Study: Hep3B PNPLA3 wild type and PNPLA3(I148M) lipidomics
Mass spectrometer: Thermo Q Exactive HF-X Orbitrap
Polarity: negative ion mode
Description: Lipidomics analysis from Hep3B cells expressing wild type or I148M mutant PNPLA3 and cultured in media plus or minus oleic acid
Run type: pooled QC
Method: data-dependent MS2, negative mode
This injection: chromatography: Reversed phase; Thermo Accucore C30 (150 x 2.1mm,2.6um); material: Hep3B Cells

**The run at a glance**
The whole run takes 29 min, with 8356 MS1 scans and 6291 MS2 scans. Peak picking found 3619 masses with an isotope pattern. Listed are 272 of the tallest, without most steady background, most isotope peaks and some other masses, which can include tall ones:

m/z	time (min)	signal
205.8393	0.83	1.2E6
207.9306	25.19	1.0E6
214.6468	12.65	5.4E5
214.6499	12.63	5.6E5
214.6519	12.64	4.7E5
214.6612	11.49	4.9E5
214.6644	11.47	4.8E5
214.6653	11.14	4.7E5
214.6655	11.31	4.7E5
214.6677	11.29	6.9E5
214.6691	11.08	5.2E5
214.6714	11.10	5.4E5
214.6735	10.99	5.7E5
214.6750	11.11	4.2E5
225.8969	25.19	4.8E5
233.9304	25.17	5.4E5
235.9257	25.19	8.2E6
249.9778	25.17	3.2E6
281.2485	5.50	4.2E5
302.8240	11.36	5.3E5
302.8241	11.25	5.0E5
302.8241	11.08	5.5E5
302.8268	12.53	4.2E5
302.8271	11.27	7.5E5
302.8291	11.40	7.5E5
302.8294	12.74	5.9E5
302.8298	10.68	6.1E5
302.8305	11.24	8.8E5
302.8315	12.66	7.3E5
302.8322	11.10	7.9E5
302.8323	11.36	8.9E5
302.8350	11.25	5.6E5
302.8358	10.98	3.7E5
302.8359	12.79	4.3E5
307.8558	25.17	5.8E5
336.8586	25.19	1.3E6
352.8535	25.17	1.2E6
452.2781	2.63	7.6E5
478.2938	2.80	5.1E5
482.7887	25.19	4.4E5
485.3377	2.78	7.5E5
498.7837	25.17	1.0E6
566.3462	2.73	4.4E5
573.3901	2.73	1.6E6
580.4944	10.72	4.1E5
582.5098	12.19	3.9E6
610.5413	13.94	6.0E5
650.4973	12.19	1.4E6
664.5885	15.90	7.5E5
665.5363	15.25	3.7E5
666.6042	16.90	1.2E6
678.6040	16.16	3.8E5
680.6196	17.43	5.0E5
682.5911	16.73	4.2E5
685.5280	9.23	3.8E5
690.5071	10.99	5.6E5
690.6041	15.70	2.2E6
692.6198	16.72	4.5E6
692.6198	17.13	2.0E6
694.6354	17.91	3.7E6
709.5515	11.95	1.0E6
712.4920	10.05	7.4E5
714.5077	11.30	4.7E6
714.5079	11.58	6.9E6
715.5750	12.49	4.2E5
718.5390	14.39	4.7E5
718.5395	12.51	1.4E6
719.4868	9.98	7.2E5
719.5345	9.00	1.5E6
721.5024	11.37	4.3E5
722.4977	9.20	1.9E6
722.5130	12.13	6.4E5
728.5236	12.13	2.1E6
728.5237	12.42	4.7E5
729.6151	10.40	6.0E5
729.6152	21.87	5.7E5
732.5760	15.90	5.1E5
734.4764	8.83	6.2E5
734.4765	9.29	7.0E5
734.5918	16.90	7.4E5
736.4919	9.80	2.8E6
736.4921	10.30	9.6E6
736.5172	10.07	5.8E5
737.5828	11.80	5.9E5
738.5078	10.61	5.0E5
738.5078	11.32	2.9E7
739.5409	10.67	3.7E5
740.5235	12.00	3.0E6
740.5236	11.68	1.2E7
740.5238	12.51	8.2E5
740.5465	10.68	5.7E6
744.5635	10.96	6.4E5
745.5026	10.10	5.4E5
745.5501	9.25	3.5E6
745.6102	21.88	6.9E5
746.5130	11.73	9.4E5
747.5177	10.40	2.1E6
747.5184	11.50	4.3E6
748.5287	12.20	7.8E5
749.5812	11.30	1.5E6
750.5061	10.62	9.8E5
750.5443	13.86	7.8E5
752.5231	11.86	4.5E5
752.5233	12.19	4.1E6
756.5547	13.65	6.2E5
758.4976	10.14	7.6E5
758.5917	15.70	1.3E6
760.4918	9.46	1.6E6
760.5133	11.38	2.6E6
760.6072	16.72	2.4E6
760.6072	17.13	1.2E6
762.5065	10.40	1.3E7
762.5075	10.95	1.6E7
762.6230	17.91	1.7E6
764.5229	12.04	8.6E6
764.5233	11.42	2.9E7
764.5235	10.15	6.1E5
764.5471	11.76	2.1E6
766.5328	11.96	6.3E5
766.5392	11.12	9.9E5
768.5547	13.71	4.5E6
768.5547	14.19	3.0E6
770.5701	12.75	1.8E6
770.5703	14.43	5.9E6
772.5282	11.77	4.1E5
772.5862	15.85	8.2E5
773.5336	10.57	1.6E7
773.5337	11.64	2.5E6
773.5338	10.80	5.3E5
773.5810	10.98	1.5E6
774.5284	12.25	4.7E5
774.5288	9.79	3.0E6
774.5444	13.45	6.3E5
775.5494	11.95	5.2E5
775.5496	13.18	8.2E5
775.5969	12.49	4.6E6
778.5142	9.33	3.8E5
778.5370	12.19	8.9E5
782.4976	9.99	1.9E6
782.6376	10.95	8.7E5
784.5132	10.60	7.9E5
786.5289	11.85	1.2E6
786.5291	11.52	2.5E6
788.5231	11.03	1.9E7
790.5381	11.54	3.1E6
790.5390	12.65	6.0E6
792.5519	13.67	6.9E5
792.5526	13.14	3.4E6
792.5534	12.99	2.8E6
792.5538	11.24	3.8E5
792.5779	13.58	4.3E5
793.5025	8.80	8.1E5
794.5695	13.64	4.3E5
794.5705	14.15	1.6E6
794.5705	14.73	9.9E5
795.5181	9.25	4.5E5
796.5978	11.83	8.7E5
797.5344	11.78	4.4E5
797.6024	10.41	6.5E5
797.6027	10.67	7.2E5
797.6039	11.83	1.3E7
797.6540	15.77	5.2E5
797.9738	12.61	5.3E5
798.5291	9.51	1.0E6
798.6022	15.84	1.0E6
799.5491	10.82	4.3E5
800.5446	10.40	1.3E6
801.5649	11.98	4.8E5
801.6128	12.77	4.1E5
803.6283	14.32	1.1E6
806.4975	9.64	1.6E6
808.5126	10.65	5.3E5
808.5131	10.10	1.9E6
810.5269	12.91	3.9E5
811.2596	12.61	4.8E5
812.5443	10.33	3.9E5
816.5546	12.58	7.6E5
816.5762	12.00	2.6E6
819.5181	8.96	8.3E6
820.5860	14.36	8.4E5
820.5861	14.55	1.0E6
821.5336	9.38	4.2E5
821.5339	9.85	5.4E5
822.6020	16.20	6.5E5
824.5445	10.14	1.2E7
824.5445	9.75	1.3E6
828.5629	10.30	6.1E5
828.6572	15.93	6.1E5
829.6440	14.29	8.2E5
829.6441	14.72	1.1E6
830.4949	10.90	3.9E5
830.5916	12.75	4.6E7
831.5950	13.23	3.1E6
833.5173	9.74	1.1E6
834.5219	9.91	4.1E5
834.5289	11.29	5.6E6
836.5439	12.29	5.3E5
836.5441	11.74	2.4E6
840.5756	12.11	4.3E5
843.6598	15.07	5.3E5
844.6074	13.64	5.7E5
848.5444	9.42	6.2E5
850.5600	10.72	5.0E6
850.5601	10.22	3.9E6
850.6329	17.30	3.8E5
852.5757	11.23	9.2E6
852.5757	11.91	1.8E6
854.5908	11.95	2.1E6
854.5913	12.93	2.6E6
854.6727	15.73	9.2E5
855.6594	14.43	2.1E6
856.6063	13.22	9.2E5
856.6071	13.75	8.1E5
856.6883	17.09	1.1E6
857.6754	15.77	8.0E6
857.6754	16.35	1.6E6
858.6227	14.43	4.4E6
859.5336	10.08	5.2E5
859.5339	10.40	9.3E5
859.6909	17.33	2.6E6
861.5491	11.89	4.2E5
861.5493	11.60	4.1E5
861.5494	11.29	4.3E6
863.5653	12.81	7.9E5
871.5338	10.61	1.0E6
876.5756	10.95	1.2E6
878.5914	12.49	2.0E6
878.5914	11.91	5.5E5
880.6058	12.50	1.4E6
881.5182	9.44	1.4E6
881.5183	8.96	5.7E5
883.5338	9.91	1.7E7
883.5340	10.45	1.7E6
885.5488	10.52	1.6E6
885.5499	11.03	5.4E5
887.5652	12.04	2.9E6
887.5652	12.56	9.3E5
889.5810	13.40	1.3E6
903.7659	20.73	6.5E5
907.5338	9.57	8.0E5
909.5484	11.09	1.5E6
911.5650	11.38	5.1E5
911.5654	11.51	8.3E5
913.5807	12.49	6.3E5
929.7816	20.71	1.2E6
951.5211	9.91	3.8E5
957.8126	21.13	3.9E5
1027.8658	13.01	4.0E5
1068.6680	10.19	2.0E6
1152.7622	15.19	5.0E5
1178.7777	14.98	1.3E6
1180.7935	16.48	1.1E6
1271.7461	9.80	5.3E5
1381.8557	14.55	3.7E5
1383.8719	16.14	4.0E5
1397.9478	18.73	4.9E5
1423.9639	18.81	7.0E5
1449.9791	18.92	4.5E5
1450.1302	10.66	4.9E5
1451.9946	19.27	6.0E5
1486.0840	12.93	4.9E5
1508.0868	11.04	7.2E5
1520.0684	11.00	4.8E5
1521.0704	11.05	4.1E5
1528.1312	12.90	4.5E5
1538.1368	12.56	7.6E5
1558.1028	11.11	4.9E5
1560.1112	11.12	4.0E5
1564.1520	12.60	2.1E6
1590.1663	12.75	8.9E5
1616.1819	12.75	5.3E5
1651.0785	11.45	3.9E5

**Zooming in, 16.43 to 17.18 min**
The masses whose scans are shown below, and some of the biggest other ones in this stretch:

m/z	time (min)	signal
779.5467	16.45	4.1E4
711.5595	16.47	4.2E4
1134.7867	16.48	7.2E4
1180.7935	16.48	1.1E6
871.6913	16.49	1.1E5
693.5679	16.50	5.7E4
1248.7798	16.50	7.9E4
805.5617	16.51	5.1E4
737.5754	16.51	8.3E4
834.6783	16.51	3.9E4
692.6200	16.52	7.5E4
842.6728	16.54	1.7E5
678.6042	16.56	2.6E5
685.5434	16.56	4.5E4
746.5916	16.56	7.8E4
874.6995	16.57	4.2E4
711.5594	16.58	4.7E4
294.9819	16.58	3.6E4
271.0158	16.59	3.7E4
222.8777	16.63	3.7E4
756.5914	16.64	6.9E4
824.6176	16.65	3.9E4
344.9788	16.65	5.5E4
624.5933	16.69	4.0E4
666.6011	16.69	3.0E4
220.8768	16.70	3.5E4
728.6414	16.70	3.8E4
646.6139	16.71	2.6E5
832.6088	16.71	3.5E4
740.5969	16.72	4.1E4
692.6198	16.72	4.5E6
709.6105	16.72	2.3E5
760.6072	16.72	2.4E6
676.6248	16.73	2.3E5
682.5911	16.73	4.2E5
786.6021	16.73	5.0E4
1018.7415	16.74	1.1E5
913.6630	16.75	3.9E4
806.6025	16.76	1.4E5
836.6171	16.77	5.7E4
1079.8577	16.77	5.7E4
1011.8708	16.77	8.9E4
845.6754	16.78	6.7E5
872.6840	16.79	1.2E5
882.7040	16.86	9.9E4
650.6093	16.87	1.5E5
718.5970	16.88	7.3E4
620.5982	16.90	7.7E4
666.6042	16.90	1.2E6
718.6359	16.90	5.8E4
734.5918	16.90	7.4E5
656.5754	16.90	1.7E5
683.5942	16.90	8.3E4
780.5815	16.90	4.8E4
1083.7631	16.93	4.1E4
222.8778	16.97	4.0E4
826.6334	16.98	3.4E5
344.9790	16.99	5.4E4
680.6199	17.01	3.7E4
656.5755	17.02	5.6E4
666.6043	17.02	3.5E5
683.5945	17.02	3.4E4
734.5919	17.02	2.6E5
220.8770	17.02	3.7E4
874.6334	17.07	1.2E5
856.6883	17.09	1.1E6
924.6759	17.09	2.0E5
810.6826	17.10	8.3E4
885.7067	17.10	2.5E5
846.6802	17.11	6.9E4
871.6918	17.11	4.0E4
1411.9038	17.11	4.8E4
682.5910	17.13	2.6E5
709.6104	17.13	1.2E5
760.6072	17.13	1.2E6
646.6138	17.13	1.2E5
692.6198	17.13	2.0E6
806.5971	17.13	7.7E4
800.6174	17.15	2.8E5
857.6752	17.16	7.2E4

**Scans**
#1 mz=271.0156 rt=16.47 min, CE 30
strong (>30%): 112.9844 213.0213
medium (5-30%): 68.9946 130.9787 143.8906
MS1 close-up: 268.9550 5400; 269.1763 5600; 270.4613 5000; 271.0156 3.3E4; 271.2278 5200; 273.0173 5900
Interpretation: Reads as inorganic or metal-containing ion.

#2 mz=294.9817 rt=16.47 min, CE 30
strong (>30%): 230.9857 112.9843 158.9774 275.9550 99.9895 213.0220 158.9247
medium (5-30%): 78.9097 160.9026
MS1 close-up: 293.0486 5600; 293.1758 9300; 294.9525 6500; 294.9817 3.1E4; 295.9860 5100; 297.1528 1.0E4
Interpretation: Reads as inorganic or metal-containing ion.

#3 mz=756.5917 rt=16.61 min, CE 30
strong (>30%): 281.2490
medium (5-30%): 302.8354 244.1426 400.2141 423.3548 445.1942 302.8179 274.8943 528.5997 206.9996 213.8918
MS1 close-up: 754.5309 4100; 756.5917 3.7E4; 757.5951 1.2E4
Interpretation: Tentatively the lipid PE O-38:2 (C43H84NO7P, [M-H]-).

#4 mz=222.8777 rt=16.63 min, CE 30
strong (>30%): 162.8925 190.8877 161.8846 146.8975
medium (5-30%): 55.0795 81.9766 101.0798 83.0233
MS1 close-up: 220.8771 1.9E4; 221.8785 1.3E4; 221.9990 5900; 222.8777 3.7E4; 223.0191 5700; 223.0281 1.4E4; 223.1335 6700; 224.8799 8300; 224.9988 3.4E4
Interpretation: Reads as inorganic or metal-containing ion.

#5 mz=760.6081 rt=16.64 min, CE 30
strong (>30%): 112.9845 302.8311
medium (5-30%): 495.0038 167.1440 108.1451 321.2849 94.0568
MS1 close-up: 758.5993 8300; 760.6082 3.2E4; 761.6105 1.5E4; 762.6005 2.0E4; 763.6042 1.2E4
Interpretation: Tentative composition C44H83NNaO7-. Another ion of the same compound would help confirm this.

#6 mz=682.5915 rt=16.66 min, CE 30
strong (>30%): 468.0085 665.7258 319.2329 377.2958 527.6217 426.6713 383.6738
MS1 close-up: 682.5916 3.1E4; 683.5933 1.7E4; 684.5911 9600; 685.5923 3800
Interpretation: Tentative composition C42H81ClNO3-. Another ion of the same compound would help confirm this. Some main peaks are unassigned, so the spectrum may be mixed.

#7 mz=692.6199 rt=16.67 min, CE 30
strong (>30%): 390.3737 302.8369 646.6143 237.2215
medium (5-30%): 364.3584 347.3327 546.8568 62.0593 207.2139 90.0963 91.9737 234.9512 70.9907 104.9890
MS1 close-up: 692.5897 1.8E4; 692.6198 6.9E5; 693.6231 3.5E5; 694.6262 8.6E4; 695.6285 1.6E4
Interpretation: Comes out with scan 6, and together they fit one molecule, C42H81NO3, as [M+Cl]- there and [M+HCOO]- here. That would make the ion C43H82NO5-.
Peak assignments: 237.2215 = C16H29O- | 364.3584 = C24H46NO- | 390.3737 = C26H48NO- | 646.6143 = C42H80NO3- loss of CH2O2

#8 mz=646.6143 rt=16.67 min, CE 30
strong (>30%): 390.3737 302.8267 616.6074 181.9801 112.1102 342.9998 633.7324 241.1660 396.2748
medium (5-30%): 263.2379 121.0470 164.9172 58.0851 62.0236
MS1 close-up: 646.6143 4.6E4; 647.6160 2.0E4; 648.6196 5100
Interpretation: Comes out with scan 6, and the two masses fit one molecule, C42H81NO3, as [M+Cl]- there and [M-H]- here. Probably Cer 42:2;O2, C42H81NO3, as [M-H]-. Some main peaks are unassigned, so the spectrum may be mixed.

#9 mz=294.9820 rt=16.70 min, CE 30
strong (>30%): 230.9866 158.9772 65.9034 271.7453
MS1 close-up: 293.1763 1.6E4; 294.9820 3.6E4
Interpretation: Reads as inorganic or metal-containing ion.

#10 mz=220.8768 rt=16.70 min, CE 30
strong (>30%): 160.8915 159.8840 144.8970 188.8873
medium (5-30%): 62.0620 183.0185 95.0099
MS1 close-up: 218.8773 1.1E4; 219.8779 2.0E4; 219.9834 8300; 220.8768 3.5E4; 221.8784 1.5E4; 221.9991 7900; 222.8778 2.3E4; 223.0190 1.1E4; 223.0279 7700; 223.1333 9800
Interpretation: Reads as inorganic or metal-containing ion.

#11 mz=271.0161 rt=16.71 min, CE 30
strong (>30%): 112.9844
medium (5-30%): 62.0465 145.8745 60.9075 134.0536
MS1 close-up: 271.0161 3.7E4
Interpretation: Reads as inorganic or metal-containing ion.

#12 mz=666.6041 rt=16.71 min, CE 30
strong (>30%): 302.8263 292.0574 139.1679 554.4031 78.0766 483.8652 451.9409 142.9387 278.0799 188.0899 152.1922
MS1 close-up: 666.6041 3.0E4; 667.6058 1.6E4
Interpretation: The ion is C41H80NO5-. This scan alone may not settle the call. Some main peaks are unassigned, so the spectrum may be mixed.

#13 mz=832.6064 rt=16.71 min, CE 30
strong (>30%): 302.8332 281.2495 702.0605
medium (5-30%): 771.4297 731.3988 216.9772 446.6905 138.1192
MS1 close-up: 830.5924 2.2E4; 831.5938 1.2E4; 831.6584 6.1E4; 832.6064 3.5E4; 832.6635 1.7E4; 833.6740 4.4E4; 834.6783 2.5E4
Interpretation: Tentative composition C45H87NO10P-. Some main peaks are unassigned, so the spectrum may be mixed.

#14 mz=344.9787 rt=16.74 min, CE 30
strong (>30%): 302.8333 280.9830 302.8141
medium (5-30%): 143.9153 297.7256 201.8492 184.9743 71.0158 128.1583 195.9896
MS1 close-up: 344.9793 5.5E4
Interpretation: Reads as inorganic or metal-containing ion.

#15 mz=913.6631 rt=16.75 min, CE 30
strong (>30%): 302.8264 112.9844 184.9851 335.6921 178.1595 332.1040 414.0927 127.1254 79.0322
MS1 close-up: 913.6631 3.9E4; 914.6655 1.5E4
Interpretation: Tentative composition C48H95N2NaO10P-. Another ion of the same compound would help confirm this.

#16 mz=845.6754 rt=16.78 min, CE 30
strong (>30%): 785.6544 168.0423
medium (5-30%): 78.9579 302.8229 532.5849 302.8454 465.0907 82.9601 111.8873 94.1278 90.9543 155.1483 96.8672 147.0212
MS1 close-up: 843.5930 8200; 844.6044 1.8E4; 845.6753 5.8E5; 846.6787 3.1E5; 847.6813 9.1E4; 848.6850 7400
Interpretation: Level 3: SM 41:1;O2 | C46H93N2O6P | [M+HCOO]-.
Peak assignments: 147.0212 = C5H8O3P- | 168.0423 = C4H11NO4P- | 785.6544 = C45H90N2O6P- loss of C2H4O2

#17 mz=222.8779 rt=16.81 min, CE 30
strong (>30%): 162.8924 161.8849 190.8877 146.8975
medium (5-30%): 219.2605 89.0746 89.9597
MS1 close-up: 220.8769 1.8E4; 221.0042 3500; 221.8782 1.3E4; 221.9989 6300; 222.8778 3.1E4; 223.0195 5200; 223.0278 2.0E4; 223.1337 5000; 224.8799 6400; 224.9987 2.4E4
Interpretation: Reads as inorganic or metal-containing ion.

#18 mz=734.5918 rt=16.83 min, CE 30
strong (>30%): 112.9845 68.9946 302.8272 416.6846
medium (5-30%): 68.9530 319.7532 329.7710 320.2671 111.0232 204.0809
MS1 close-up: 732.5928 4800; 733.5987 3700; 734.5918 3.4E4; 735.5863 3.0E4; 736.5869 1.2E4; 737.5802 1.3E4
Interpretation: The ion is C42H81NNaO7-. Another ion of the same compound would help confirm this.

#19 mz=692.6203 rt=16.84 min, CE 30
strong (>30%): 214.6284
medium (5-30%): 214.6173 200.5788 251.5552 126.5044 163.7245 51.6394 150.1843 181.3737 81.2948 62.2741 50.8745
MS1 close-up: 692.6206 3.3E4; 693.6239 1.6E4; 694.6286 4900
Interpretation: Elutes with scan 8, and the two masses fit one molecule, C42H81NO3, as [M-H]- there and [M+HCOO]- here. That would make the ion C43H82NO5-.

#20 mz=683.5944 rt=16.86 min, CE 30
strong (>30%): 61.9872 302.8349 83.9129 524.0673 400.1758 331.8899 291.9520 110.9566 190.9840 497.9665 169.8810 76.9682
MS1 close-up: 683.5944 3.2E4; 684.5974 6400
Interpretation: Reads as inorganic or metal-containing ion.

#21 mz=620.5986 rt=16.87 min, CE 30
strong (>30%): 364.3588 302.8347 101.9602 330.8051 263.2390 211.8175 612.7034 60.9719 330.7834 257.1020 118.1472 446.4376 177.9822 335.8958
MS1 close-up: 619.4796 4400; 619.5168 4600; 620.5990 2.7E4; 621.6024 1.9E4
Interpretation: Tentatively the lipid Cer 40:1;O2 (C40H79NO3, [M-H]-). Some main peaks are unassigned, so the spectrum may be mixed.

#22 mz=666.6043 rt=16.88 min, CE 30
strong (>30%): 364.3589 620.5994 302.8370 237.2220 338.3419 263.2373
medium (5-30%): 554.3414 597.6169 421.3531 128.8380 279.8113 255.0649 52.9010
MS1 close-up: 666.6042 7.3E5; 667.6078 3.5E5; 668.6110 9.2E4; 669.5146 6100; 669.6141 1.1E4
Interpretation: Comes out with scan 21, and together they fit one molecule, C40H79NO3, as [M-H]- there and [M+HCOO]- here. So this ion is probably C41H80NO5-.
Peak assignments: 237.2220 = C16H29O- | 263.2373 = C18H31O- | 338.3419 = C22H44NO- | 364.3589 = C24H46NO- | 620.5994 = C40H78NO3- loss of CH2O2

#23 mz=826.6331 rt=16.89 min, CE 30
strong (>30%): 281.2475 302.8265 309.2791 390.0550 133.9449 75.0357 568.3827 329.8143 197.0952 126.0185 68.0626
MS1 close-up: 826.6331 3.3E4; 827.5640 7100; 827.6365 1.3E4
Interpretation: Tentative composition C47H89NO8P-.

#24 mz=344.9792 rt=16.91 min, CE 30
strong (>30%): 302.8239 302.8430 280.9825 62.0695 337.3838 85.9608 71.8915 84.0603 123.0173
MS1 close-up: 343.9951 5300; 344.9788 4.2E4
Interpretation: Reads as inorganic or metal-containing ion.

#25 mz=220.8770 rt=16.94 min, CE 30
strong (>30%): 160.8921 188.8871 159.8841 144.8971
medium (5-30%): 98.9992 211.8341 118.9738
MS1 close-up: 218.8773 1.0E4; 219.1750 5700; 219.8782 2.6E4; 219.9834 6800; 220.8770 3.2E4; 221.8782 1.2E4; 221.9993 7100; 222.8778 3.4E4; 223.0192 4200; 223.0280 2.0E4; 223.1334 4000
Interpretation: Reads as inorganic or metal-containing ion.

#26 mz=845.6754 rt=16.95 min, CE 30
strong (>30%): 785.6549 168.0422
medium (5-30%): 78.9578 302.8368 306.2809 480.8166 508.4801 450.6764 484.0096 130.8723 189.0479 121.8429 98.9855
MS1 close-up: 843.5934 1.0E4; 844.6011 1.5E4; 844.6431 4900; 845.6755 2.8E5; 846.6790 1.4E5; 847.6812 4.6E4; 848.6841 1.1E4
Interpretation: Level 3: SM 41:1;O2 | C46H93N2O6P | [M+HCOO]-. Only the total of carbons and double bonds is known.
Peak assignments: 98.9855 = H4O4P- | 168.0422 = C4H11NO4P- | 785.6549 = C45H90N2O6P- loss of C2H4O2

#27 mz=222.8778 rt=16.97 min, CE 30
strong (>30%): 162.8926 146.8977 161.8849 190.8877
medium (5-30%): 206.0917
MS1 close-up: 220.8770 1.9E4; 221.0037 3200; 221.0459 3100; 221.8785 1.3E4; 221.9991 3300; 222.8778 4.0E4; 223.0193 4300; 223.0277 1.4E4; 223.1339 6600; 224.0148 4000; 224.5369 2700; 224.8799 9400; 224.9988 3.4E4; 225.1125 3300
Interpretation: Reads as inorganic or metal-containing ion.

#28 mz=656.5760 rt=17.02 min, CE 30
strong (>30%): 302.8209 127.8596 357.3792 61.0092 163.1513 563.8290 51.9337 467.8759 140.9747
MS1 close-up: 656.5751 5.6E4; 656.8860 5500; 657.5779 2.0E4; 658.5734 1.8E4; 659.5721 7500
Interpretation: Reads as inorganic or metal-containing ion.

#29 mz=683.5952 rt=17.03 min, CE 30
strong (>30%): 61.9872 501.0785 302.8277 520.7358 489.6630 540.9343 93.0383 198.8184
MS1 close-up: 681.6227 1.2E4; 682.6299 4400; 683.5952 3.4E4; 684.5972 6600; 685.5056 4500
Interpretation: Reads as inorganic or metal-containing ion.

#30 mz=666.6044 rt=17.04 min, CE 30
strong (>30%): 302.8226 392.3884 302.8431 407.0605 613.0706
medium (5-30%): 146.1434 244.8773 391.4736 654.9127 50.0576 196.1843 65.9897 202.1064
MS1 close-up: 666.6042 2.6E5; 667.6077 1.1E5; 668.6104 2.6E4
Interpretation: Tentative composition C41H80NO5-. Some main peaks are unassigned, so the spectrum may be mixed.

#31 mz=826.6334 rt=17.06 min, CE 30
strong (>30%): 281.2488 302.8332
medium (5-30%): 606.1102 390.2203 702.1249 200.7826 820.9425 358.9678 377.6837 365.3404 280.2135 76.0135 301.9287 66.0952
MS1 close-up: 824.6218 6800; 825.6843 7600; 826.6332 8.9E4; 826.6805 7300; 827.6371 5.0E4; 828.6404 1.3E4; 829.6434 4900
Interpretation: Probably PE 42:2, C47H90NO8P, as [M-H]-. Some main peaks are unassigned, so the spectrum may be mixed.

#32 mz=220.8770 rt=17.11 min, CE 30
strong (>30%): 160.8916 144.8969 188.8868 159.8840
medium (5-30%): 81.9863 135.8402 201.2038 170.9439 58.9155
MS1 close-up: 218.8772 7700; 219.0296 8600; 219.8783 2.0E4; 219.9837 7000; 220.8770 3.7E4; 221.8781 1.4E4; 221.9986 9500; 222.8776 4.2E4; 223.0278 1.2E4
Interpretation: Reads as inorganic or metal-containing ion.

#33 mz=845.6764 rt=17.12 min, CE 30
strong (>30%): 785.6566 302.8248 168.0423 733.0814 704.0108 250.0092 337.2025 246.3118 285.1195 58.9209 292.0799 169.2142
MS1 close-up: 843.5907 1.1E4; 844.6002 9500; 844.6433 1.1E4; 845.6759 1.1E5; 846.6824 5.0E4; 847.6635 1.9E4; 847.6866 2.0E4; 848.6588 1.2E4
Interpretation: Level 3: SM 41:1;O2 | C46H93N2O6P | [M+HCOO]-.
Peak assignments: 168.0423 = C4H11NO4P- | 337.2025 = C19H29O5-

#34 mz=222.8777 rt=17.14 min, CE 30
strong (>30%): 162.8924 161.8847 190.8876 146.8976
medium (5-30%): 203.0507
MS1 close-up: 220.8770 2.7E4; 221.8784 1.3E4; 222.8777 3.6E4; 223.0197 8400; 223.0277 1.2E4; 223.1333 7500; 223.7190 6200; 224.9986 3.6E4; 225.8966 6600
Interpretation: Reads as inorganic or metal-containing ion.

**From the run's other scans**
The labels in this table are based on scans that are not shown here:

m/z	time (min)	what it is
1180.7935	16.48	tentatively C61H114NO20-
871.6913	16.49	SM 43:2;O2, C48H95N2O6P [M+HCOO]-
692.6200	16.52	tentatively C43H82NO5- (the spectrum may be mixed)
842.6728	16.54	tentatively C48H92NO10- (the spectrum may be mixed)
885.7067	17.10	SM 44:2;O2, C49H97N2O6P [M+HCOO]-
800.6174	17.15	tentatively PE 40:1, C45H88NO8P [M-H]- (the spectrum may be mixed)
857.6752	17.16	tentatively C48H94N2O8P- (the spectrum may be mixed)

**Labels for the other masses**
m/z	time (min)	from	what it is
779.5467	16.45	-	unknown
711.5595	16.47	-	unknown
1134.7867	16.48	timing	probably [M-H]- of the molecule that gives 1180.7935 (tentatively C60H113NO18)
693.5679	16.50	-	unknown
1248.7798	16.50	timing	probably [M+HCOO+HCOONa]- of the molecule that gives 1180.7935 (tentatively C60H113NO18)
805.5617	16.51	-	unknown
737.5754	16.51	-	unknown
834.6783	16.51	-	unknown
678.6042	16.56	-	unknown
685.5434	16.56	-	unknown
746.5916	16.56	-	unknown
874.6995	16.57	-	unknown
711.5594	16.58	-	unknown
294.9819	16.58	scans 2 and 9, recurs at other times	probably an inorganic or metal-containing ion (perhaps background, or a peak's tail)
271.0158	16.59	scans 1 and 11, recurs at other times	probably an inorganic or metal-containing ion (perhaps background, or a peak's tail)
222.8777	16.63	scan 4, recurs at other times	probably an inorganic or metal-containing ion (perhaps background, or a peak's tail)
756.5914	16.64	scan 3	tentatively PE O-38:2, C43H84NO7P [M-H]-
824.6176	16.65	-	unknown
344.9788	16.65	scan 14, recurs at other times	probably an inorganic or metal-containing ion (perhaps background, or a peak's tail)
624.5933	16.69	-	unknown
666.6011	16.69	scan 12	probably C41H80NO5- (the spectrum may be mixed)
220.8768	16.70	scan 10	probably an inorganic or metal-containing ion
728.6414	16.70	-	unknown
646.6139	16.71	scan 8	likely Cer 42:2;O2, C42H81NO3 [M-H]- (the spectrum may be mixed)
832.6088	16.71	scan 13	tentatively C45H87NO10P- (the spectrum may be mixed)
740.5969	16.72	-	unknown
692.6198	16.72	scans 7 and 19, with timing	probably [M+HCOO]- of the molecule that gives 646.6139 (likely Cer 42:2;O2)
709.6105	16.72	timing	probably [M+NO3]- of the molecule that gives 646.6139 (likely Cer 42:2;O2)
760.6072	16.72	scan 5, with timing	tentatively C44H83NNaO7-, though it may just be [M+CF3COO]- of the molecule that gives 646.6139 (likely Cer 42:2;O2)
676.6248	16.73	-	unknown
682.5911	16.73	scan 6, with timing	probably [M+Cl]- of the molecule that gives 646.6139 (likely Cer 42:2;O2)
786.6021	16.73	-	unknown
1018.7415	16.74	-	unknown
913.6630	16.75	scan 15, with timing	probably [M+HCOO+HCOONa]- of the molecule that gives 845.6754 (SM 41:1;O2)
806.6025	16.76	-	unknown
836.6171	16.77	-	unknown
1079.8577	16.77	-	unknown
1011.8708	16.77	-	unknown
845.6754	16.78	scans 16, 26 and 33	SM 41:1;O2, C46H93N2O6P [M+HCOO]-
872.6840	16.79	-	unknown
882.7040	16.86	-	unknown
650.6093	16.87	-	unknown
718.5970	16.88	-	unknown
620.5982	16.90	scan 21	tentatively Cer 40:1;O2, C40H79NO3 [M-H]- (the spectrum may be mixed)
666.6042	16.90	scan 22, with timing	probably [M+HCOO]- of the molecule that gives 620.5982 (tentatively Cer 40:1;O2)
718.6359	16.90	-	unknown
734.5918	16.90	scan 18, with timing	probably C42H81NNaO7-, though it may just be [M+CF3COO]- of the molecule that gives 620.5982 (tentatively Cer 40:1;O2)
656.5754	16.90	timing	probably [M+Cl]- of the molecule that gives 620.5982 (tentatively Cer 40:1;O2)
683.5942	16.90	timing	probably [M+NO3]- of the molecule that gives 620.5982 (tentatively Cer 40:1;O2)
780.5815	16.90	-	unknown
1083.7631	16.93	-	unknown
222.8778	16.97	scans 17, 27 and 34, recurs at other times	probably an inorganic or metal-containing ion (perhaps background, or a peak's tail)
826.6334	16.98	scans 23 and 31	likely PE 42:2, C47H90NO8P [M-H]- (the spectrum may be mixed)
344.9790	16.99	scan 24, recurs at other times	probably an inorganic or metal-containing ion (perhaps background, or a peak's tail)
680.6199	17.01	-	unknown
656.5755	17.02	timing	probably [M+Cl]- of the molecule that gives 666.6043 (tentatively C40H79NO3)
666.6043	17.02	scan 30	tentatively C41H80NO5- (the spectrum may be mixed), which with 656.5755, 683.5945 and 734.5919 fits [M+HCOO]- of C40H79NO3
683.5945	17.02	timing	probably [M+NO3]- of the molecule that gives 666.6043 (tentatively C40H79NO3)
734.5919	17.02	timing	probably [M+HCOO+HCOONa]- of the molecule that gives 666.6043 (tentatively C40H79NO3)
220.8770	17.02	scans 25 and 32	probably an inorganic or metal-containing ion
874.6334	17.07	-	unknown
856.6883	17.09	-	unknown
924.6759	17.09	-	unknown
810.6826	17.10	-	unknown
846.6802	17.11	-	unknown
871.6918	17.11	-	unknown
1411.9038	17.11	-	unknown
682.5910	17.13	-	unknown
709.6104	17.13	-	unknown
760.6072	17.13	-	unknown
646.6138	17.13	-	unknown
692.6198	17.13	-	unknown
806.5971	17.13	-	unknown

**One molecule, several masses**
- At 16.48 min, 3 masses probably come from one molecule, C60H113NO18: 1180.7935 [M+HCOO]-, 1134.7867 [M-H]- and 1248.7798 [M+HCOO+HCOONa]-.
- At 16.71 min, 4 masses probably come from one molecule, likely Cer 42:2;O2 (C42H81NO3): 646.6139 [M-H]-, 692.6198 [M+HCOO]-, 682.5911 [M+Cl]- and 709.6105 [M+NO3]-.
- At 16.78 min, 2 masses probably come from one molecule, SM 41:1;O2 (C46H93N2O6P): 845.6754 [M+HCOO]- and 913.6630 [M+HCOO+HCOONa]-.
- At 16.90 min, 4 masses probably come from one molecule, tentatively Cer 40:1;O2 (C40H79NO3): 620.5982 [M-H]-, 666.6042 [M+HCOO]-, 656.5754 [M+Cl]- and 683.5942 [M+NO3]-.
- At 17.02 min, 4 masses probably come from one molecule, C40H79NO3: 666.6043 [M+HCOO]-, 656.5755 [M+Cl]-, 683.5945 [M+NO3]- and 734.5919 [M+HCOO+HCOONa]-.